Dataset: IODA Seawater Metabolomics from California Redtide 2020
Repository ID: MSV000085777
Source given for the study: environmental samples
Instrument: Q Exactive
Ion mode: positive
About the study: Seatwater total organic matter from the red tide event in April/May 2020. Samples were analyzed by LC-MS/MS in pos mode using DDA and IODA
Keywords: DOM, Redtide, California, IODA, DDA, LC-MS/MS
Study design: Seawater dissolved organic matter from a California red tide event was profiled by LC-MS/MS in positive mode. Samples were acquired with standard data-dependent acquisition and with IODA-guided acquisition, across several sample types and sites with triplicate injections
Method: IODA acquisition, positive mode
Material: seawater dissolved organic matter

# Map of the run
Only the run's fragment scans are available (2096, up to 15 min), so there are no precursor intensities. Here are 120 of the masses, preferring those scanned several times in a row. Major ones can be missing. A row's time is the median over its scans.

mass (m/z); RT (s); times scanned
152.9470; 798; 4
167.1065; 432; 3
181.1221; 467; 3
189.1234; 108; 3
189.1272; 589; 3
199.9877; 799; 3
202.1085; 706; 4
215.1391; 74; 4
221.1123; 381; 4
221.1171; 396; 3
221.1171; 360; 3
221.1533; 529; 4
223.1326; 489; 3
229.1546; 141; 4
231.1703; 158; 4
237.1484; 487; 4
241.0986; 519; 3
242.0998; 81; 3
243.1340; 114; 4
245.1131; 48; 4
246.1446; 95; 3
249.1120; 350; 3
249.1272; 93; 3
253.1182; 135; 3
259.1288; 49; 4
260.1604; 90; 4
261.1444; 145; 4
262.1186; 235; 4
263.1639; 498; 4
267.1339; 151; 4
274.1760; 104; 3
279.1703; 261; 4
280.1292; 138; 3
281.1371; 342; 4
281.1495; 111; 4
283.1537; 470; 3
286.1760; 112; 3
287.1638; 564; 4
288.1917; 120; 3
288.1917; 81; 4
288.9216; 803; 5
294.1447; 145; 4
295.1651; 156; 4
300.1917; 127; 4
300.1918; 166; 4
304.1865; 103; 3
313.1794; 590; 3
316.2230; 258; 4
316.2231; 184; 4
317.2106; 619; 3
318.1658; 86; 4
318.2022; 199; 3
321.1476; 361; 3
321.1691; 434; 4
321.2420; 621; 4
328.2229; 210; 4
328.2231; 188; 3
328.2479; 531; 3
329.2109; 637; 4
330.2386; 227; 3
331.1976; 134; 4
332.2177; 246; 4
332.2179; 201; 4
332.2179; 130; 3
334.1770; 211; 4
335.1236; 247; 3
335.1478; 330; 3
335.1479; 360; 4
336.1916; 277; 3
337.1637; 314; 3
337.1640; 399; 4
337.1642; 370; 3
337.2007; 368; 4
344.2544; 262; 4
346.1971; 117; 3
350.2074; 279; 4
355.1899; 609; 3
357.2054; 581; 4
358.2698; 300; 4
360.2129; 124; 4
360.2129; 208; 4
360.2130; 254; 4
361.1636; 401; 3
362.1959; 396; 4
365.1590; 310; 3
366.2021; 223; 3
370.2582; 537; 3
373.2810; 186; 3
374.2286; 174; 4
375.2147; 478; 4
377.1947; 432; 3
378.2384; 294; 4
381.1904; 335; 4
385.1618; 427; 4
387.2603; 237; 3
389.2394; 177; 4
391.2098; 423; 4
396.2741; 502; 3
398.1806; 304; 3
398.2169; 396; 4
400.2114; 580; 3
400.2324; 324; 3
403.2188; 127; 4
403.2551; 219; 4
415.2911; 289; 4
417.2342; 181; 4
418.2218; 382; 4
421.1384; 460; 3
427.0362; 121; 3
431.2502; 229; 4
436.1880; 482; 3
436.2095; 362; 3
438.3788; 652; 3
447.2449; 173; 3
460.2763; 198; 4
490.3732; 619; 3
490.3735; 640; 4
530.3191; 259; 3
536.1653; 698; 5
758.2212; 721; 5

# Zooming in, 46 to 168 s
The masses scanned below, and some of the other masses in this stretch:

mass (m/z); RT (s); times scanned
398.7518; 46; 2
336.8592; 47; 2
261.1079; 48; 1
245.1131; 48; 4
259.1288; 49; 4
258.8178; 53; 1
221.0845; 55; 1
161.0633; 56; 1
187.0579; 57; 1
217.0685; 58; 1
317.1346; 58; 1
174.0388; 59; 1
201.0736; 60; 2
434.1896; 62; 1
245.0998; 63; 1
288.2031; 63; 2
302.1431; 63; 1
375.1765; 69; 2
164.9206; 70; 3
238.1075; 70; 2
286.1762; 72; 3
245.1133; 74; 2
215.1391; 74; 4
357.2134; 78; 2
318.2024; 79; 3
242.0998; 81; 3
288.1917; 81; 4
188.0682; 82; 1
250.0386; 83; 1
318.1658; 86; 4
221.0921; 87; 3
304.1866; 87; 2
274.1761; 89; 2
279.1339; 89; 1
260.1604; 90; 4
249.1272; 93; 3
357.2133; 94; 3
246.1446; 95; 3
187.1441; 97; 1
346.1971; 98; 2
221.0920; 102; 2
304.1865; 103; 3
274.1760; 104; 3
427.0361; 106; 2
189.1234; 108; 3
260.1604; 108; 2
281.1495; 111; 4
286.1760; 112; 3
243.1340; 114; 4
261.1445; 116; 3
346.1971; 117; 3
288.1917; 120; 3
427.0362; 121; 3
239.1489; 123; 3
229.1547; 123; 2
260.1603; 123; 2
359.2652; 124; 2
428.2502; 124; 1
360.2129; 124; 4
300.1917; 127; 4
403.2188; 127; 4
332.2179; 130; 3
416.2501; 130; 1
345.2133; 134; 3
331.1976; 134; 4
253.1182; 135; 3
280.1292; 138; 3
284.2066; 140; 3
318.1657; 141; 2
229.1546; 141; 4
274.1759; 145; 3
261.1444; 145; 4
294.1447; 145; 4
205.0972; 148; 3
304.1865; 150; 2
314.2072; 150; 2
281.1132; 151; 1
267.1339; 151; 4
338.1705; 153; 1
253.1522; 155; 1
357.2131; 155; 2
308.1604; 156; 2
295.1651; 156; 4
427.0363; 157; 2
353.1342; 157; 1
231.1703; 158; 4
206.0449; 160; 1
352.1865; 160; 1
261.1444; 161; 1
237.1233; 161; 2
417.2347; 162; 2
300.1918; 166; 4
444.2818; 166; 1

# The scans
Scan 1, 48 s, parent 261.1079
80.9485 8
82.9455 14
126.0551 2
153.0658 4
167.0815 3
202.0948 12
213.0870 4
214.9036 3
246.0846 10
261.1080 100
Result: Ion C10H17N2O6+, likely [M+H]+ of C10H16N2O6; structure open. Estimated probability 0.99. Class: Carboxylic acids and derivatives.
Chance of each structure for C10H16N2O6 [M+H]+:
COC1=C(N)CC(O)(CO)C(O)C1=NCC(=O)O (in silico), p=9%
COC1=C(N)C(O)C(O)(CO)CC1=NCC(=O)O (in silico), p=4%
other, p=87%

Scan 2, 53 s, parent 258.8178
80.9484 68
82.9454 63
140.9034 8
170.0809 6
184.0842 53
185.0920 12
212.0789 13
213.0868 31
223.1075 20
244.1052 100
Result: Likely inorganic or metal-containing ion. A better scan would help confirm this. Estimated probability 0.78.

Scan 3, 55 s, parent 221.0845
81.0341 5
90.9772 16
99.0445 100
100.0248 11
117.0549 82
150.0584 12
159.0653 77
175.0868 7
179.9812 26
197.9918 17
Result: Ion formula probably C9H17O4S+. This spectrum alone may not be enough to confirm it. Estimated probability 0.69.

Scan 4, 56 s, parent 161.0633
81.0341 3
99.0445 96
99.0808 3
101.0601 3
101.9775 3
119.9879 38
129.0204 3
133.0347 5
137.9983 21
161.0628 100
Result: Ion formula probably C7H13O2S+. This ion alone may not settle the call. Estimated probability 0.83.

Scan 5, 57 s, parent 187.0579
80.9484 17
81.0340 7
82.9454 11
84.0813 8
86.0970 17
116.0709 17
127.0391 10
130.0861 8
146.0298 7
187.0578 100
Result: Unknown.

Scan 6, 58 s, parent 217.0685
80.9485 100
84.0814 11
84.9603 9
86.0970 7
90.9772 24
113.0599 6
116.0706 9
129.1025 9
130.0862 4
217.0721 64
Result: Unknown.

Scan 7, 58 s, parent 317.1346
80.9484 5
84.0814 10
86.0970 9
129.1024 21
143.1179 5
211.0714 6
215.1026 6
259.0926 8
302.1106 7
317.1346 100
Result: Ion C13H21N2O7+, likely [M+H]+ of C13H20N2O7; structure open. Estimated probability 0.88. Class: Carboxylic acids and derivatives.

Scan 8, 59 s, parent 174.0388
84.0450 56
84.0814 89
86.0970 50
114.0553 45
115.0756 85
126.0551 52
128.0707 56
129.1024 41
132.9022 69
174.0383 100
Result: Ion formula probably C5H5N5NaO+. This ion alone may not settle the call.

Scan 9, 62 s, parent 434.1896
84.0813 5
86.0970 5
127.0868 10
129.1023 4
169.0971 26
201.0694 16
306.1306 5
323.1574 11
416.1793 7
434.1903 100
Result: Mass differences fit H2O to 416.1793. Ion C17H32N5O4S2+, likely [M+H]+ of C17H31N5O4S2; structure open. Estimated probability 0.84. Class: Carboxylic acids and derivatives.

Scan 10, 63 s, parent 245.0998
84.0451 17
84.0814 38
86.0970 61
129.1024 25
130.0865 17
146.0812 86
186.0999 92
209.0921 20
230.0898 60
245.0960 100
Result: Fragments with one fitting formula: 129.1024 C6H13N2O+, 86.0970 C5H12N+, 84.0814 C5H10N+, 84.0451 C4H6NO+. Possible markers: 86.0970 (leucine or isoleucine immonium), 84.0814 (lysine or pipecolate immonium), 84.0451 (glutamate or glutamine fragment).

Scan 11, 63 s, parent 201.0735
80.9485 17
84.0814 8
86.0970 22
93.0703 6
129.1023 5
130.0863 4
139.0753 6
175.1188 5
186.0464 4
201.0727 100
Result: No confident match or formula.

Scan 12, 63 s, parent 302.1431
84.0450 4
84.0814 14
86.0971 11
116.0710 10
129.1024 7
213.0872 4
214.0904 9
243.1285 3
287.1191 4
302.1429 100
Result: Ion C13H21N2O6+, likely [M+H]+ of C13H20N2O6; structure open. What was isolated is the M+1 isotope of that ion. Estimated probability 0.73.

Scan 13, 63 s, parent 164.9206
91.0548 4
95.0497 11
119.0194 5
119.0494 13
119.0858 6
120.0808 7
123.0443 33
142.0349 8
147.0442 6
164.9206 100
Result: No annotation.

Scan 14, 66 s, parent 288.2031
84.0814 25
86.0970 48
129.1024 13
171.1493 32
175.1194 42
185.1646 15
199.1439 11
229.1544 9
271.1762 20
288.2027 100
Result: Mass differences fit NH3 to 271.1762. Ion C12H26N5O3+, likely [M+H]+ of C12H25N5O3; structure open. Estimated probability 0.96. Class: Carboxylic acids and derivatives.
Chance of each structure for C12H25N5O3 [M+H]+:
LR dipeptide, CC(C)CC(N)C(=O)NC(CCCN=C(N)N)C(=O)O, p=24%
isoleucylarginine, CCC(C)C(N)C(=O)NC(CCCN=C(N)N)C(=O)O, p=13%
other, p=63%

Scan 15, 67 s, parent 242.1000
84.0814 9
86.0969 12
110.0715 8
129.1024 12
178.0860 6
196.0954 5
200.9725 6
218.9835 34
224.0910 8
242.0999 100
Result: Mass differences fit H2O to 224.0910, CH2O2 to 196.0954. Fragments with one fitting formula: 110.0715 C5H8N3+, 86.0969 C5H12N+, 84.0814 C5H10N+. Possible markers: 110.0715 (histidine immonium), 86.0969 (leucine or isoleucine immonium), 84.0814 (lysine or pipecolate immonium).

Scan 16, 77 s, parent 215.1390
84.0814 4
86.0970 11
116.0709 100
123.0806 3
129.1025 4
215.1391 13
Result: Mass differences fit C5H7NO3 to 86.0970. Ion formula C10H19N2O3+; adduct and structure open. Estimated probability 0.98. Class: Carboxylic acids and derivatives. A better scan would help confirm this.

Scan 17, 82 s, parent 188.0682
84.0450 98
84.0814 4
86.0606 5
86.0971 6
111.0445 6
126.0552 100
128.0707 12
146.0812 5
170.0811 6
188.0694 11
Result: Fragments with one fitting formula: 126.0552 C6H8NO2+, 111.0445 C6H7O2+, 84.0450 C4H6NO+. Possible markers: 84.0450 (glutamate or glutamine fragment).

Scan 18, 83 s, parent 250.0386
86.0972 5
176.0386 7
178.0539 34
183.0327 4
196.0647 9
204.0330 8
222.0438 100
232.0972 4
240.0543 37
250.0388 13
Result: Likely calcium adduct ion: CaC10H12NO4+. Estimated probability 0.94.

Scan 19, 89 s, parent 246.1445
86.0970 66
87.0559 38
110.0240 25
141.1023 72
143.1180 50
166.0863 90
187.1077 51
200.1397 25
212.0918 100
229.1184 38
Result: Mass differences fit NH3 to 229.1184, CH2O2 to 200.1397. Ion C10H20N3O4+, likely [M+H]+ of C10H19N3O4; structure open. Estimated probability 0.97. Class: Carboxylic acids and derivatives.
Chance of each structure for C10H19N3O4 [M+H]+:
Asparaginyl-Isoleucine, CCC(C)C(NC(=O)C(N)CC(N)=O)C(=O)O, p=18%
Asn-Leu, CC(C)CC(NC(=O)C(N)CC(N)=O)C(=O)O, p=4%
other, p=78%

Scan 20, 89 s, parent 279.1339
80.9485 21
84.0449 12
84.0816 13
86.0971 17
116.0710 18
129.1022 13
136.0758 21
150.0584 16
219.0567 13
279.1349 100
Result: Ion formula probably C14H19N2O4+. Estimated probability 0.58.

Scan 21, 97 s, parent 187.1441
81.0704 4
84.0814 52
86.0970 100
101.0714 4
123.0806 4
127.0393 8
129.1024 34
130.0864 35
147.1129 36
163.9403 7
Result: Ion C9H19N2O2+, likely [M+H]+ of C9H18N2O2; structure open. A better scan would help confirm this. Estimated probability 0.76.

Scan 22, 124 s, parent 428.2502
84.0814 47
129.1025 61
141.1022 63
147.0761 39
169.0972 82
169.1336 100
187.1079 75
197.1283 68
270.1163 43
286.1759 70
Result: Ion formula probably C19H34N5O6+. This ion alone may not settle the call. Estimated probability 0.89.

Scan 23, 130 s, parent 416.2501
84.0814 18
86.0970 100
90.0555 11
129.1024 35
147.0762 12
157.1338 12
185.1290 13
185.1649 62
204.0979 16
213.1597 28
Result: Ion C18H34N5O6+, likely [M+H]+ of C18H33N5O6; structure open. Estimated probability 0.81.
Chance of each structure for C18H33N5O6 [M+H]+:
CC(C)CC(N)C(=O)NC(C)C(=O)NC(C)C(=O)NC(C)C(=O)NC(C)C(=O)O, p=10%
other, p=90%

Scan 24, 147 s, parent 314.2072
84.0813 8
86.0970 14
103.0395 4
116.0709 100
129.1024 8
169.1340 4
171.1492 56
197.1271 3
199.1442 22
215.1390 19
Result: [M+H]+ of C15H27N3O4; a weak lead is Val-Val-Pro, CC(C)C(N)C(=O)NC(C(=O)N1CCCC1C(=O)O)C(C)C or something close to it. Estimated probability 0.65. Class: Carboxylic acids and derivatives.

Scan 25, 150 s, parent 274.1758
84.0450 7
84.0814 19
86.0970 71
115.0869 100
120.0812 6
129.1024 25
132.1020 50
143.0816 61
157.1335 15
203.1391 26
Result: Ion C12H24N3O4+, likely [M+H]+ of C12H23N3O4; structure open. Estimated probability 0.97.
Chance of each structure for C12H23N3O4 [M+H]+:
Ala-Ala-Leu, CC(C)CC(NC(=O)C(C)NC(=O)C(C)N)C(=O)O, p=19%
Ala-Ala-Ile, CCC(C)C(NC(=O)C(C)NC(=O)C(C)N)C(=O)O, p=14%
other, p=67%

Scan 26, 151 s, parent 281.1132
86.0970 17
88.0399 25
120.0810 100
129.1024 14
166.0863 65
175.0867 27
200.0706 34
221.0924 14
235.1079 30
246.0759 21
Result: [M+H]+ of Asp-Phe (C13H16N2O5); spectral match. NC(CC(=O)O)C(=O)NC(Cc1ccccc1)C(=O)O. Belongs to Organic acids and derivatives > Carboxylic acids and derivatives.

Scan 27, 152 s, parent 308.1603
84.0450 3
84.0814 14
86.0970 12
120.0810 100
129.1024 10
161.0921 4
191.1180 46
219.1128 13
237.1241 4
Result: Ion C15H22N3O4+, likely [M+H]+ of C15H21N3O4; structure open. Estimated probability 1.00. Class: Polypeptides.
Chance of each structure for C15H21N3O4 [M+H]+:
Phe-Ala-Ala, CC(NC(=O)C(C)NC(=O)C(N)Cc1ccccc1)C(=O)O, p=45%
H-Ala-Phe-Ala-OH, CC(N)C(=O)NC(Cc1ccccc1)C(=O)NC(C)C(=O)O, p=4%
other, p=51%

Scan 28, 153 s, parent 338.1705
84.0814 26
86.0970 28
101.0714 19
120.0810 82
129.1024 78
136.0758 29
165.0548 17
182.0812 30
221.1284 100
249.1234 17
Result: Ion C16H24N3O5+, likely [M+H]+ of C16H23N3O5; structure open. Estimated probability 1.00.

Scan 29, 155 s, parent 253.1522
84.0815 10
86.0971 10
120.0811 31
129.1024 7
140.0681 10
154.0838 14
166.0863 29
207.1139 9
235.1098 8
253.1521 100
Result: Ion C11H22N2NaO3+, likely [M+Na]+ of C11H22N2O3; structure open. Estimated probability 0.93. Class: Carboxylic acids and derivatives.

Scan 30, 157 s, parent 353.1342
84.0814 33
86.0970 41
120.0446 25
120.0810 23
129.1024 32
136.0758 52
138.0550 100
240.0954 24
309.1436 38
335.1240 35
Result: Ion C16H21N2O7+, likely [M+H]+ of C16H20N2O7; structure open. Estimated probability 0.84.

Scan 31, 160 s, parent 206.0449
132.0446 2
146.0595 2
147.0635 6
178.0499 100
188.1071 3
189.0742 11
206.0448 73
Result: Mass differences fit CO to 178.0499. [M+H]+ of C10H7NO4, probably xanthurenic acid, O=C(O)c1cc(O)c2cccc(O)c2n1. Estimated probability 0.72. Class: Quinolines and derivatives.
Chance of each structure for C10H7NO4 [M+H]+:
xanthurenic acid, O=C(O)c1cc(O)c2cccc(O)c2n1, p=72%
other, p=28%

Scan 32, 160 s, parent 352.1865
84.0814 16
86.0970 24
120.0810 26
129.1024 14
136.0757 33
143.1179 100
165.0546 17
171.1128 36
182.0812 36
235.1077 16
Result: Ion C17H26N3O5+, likely [M+H]+ of C17H25N3O5; structure open. Estimated probability 1.00.

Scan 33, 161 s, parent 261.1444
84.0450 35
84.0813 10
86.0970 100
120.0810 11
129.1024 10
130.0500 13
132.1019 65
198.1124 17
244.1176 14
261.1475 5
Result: [M+H]+, C11H20N2O5, CC(C)CC(N=C(O)CCC(N)C(=O)O)C(=O)O, gamma-Glutamylleucine [level 2] Isomers are not excluded. Compound class: Organic acids and derivatives > Carboxylic acids and derivatives.

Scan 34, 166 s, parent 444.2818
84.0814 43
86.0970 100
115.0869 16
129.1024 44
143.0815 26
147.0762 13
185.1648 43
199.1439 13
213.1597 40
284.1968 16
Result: Ion formula probably C20H38N5O6+. This ion alone may not settle the call. Estimated probability 0.88.

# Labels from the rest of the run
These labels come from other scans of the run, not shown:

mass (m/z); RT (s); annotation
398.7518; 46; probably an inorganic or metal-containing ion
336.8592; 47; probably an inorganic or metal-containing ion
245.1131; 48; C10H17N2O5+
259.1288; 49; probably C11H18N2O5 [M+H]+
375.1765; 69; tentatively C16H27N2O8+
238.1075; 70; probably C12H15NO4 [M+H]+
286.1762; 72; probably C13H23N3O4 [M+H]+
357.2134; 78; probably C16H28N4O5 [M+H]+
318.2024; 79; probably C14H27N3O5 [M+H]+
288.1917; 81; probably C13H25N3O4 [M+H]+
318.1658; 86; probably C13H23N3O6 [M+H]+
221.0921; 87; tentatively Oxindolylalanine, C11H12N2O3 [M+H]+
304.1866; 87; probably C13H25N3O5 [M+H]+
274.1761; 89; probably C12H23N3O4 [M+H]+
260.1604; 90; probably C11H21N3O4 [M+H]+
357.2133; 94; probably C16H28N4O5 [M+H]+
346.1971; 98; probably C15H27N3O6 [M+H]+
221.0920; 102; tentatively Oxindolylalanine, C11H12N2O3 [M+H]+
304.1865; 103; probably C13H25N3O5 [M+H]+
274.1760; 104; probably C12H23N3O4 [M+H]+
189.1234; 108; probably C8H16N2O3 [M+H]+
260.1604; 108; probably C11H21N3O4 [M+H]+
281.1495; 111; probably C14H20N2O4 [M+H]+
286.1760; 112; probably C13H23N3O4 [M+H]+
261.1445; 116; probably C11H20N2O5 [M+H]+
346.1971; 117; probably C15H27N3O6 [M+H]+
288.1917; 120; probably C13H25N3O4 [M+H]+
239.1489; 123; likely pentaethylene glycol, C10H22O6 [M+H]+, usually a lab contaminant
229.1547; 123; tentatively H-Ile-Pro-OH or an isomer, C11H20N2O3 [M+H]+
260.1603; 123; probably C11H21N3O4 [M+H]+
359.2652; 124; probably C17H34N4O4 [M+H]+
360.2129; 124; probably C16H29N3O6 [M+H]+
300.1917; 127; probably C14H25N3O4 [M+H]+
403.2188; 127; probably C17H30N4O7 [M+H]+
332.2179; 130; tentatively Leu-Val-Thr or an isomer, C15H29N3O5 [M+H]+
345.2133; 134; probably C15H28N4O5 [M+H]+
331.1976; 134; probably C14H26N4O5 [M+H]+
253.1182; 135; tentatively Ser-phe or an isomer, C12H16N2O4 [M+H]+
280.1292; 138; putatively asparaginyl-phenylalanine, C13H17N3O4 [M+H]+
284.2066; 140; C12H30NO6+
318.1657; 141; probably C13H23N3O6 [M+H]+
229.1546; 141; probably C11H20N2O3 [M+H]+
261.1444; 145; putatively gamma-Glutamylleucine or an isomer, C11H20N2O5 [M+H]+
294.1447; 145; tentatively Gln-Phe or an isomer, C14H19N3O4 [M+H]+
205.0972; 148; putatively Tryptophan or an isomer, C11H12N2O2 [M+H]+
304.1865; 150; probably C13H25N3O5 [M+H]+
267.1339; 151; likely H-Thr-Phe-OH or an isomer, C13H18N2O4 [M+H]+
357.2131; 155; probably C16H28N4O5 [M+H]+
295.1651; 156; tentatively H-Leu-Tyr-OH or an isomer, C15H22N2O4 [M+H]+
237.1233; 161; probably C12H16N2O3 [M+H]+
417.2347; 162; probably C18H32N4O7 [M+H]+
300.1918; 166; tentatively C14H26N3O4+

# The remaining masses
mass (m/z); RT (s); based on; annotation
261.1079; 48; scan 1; probably C10H16N2O6 [M+H]+
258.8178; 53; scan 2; probably an inorganic or metal-containing ion
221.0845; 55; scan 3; tentatively C9H17O4S+
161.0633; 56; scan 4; tentatively C7H13O2S+
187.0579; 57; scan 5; unknown
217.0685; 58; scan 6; unknown
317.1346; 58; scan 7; probably C13H20N2O7 [M+H]+
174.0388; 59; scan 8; tentatively C5H5N5NaO+
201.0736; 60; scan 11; unknown
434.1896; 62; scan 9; probably C17H31N5O4S2 [M+H]+
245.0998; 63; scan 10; unknown
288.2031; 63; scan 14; probably C12H25N5O3 [M+H]+
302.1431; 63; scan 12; perhaps an isotope peak of C13H21N2O6+
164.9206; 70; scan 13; unknown
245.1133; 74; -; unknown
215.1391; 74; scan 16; probably C10H19N2O3+
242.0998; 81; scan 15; unknown
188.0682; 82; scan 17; unknown
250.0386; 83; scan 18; probably a calcium adduct ion
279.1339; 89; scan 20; tentatively C14H19N2O4+
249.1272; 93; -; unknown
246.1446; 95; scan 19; probably C10H19N3O4 [M+H]+
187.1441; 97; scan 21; probably C9H18N2O2 [M+H]+
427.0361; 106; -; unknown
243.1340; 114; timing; probably [M+H-H2O]+ of the molecule that gives 261.1445 (C11H20N2O5)
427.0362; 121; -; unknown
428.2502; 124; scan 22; tentatively C19H34N5O6+
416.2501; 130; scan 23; probably C18H33N5O6 [M+H]+
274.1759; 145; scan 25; probably C12H23N3O4 [M+H]+
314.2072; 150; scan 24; tentatively Val-Val-Pro or an isomer, C15H27N3O4 [M+H]+
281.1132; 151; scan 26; putatively Asp-Phe, C13H16N2O5 [M+H]+
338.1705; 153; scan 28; probably C16H23N3O5 [M+H]+
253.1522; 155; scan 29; probably C11H22N2O3 [M+Na]+
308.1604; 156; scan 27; probably C15H21N3O4 [M+H]+
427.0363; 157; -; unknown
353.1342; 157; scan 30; probably C16H20N2O7 [M+H]+
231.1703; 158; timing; probably [M+H]+ of the molecule that gives 253.1522 (C11H22N2O3)
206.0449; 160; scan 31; likely xanthurenic acid, C10H7NO4 [M+H]+
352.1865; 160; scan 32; probably C17H25N3O5 [M+H]+
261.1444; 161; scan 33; putatively gamma-Glutamylleucine or an isomer, C11H20N2O5 [M+H]+
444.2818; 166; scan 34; tentatively C20H38N5O6+

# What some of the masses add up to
- At 116 s, 2 masses probably come from one molecule, C11H20N2O5: 261.1445 [M+H]+ and 243.1340 [M+H-H2O]+.
- At 155 s, 2 masses probably come from one molecule, C11H22N2O3: 253.1522 [M+Na]+ and 231.1703 [M+H]+.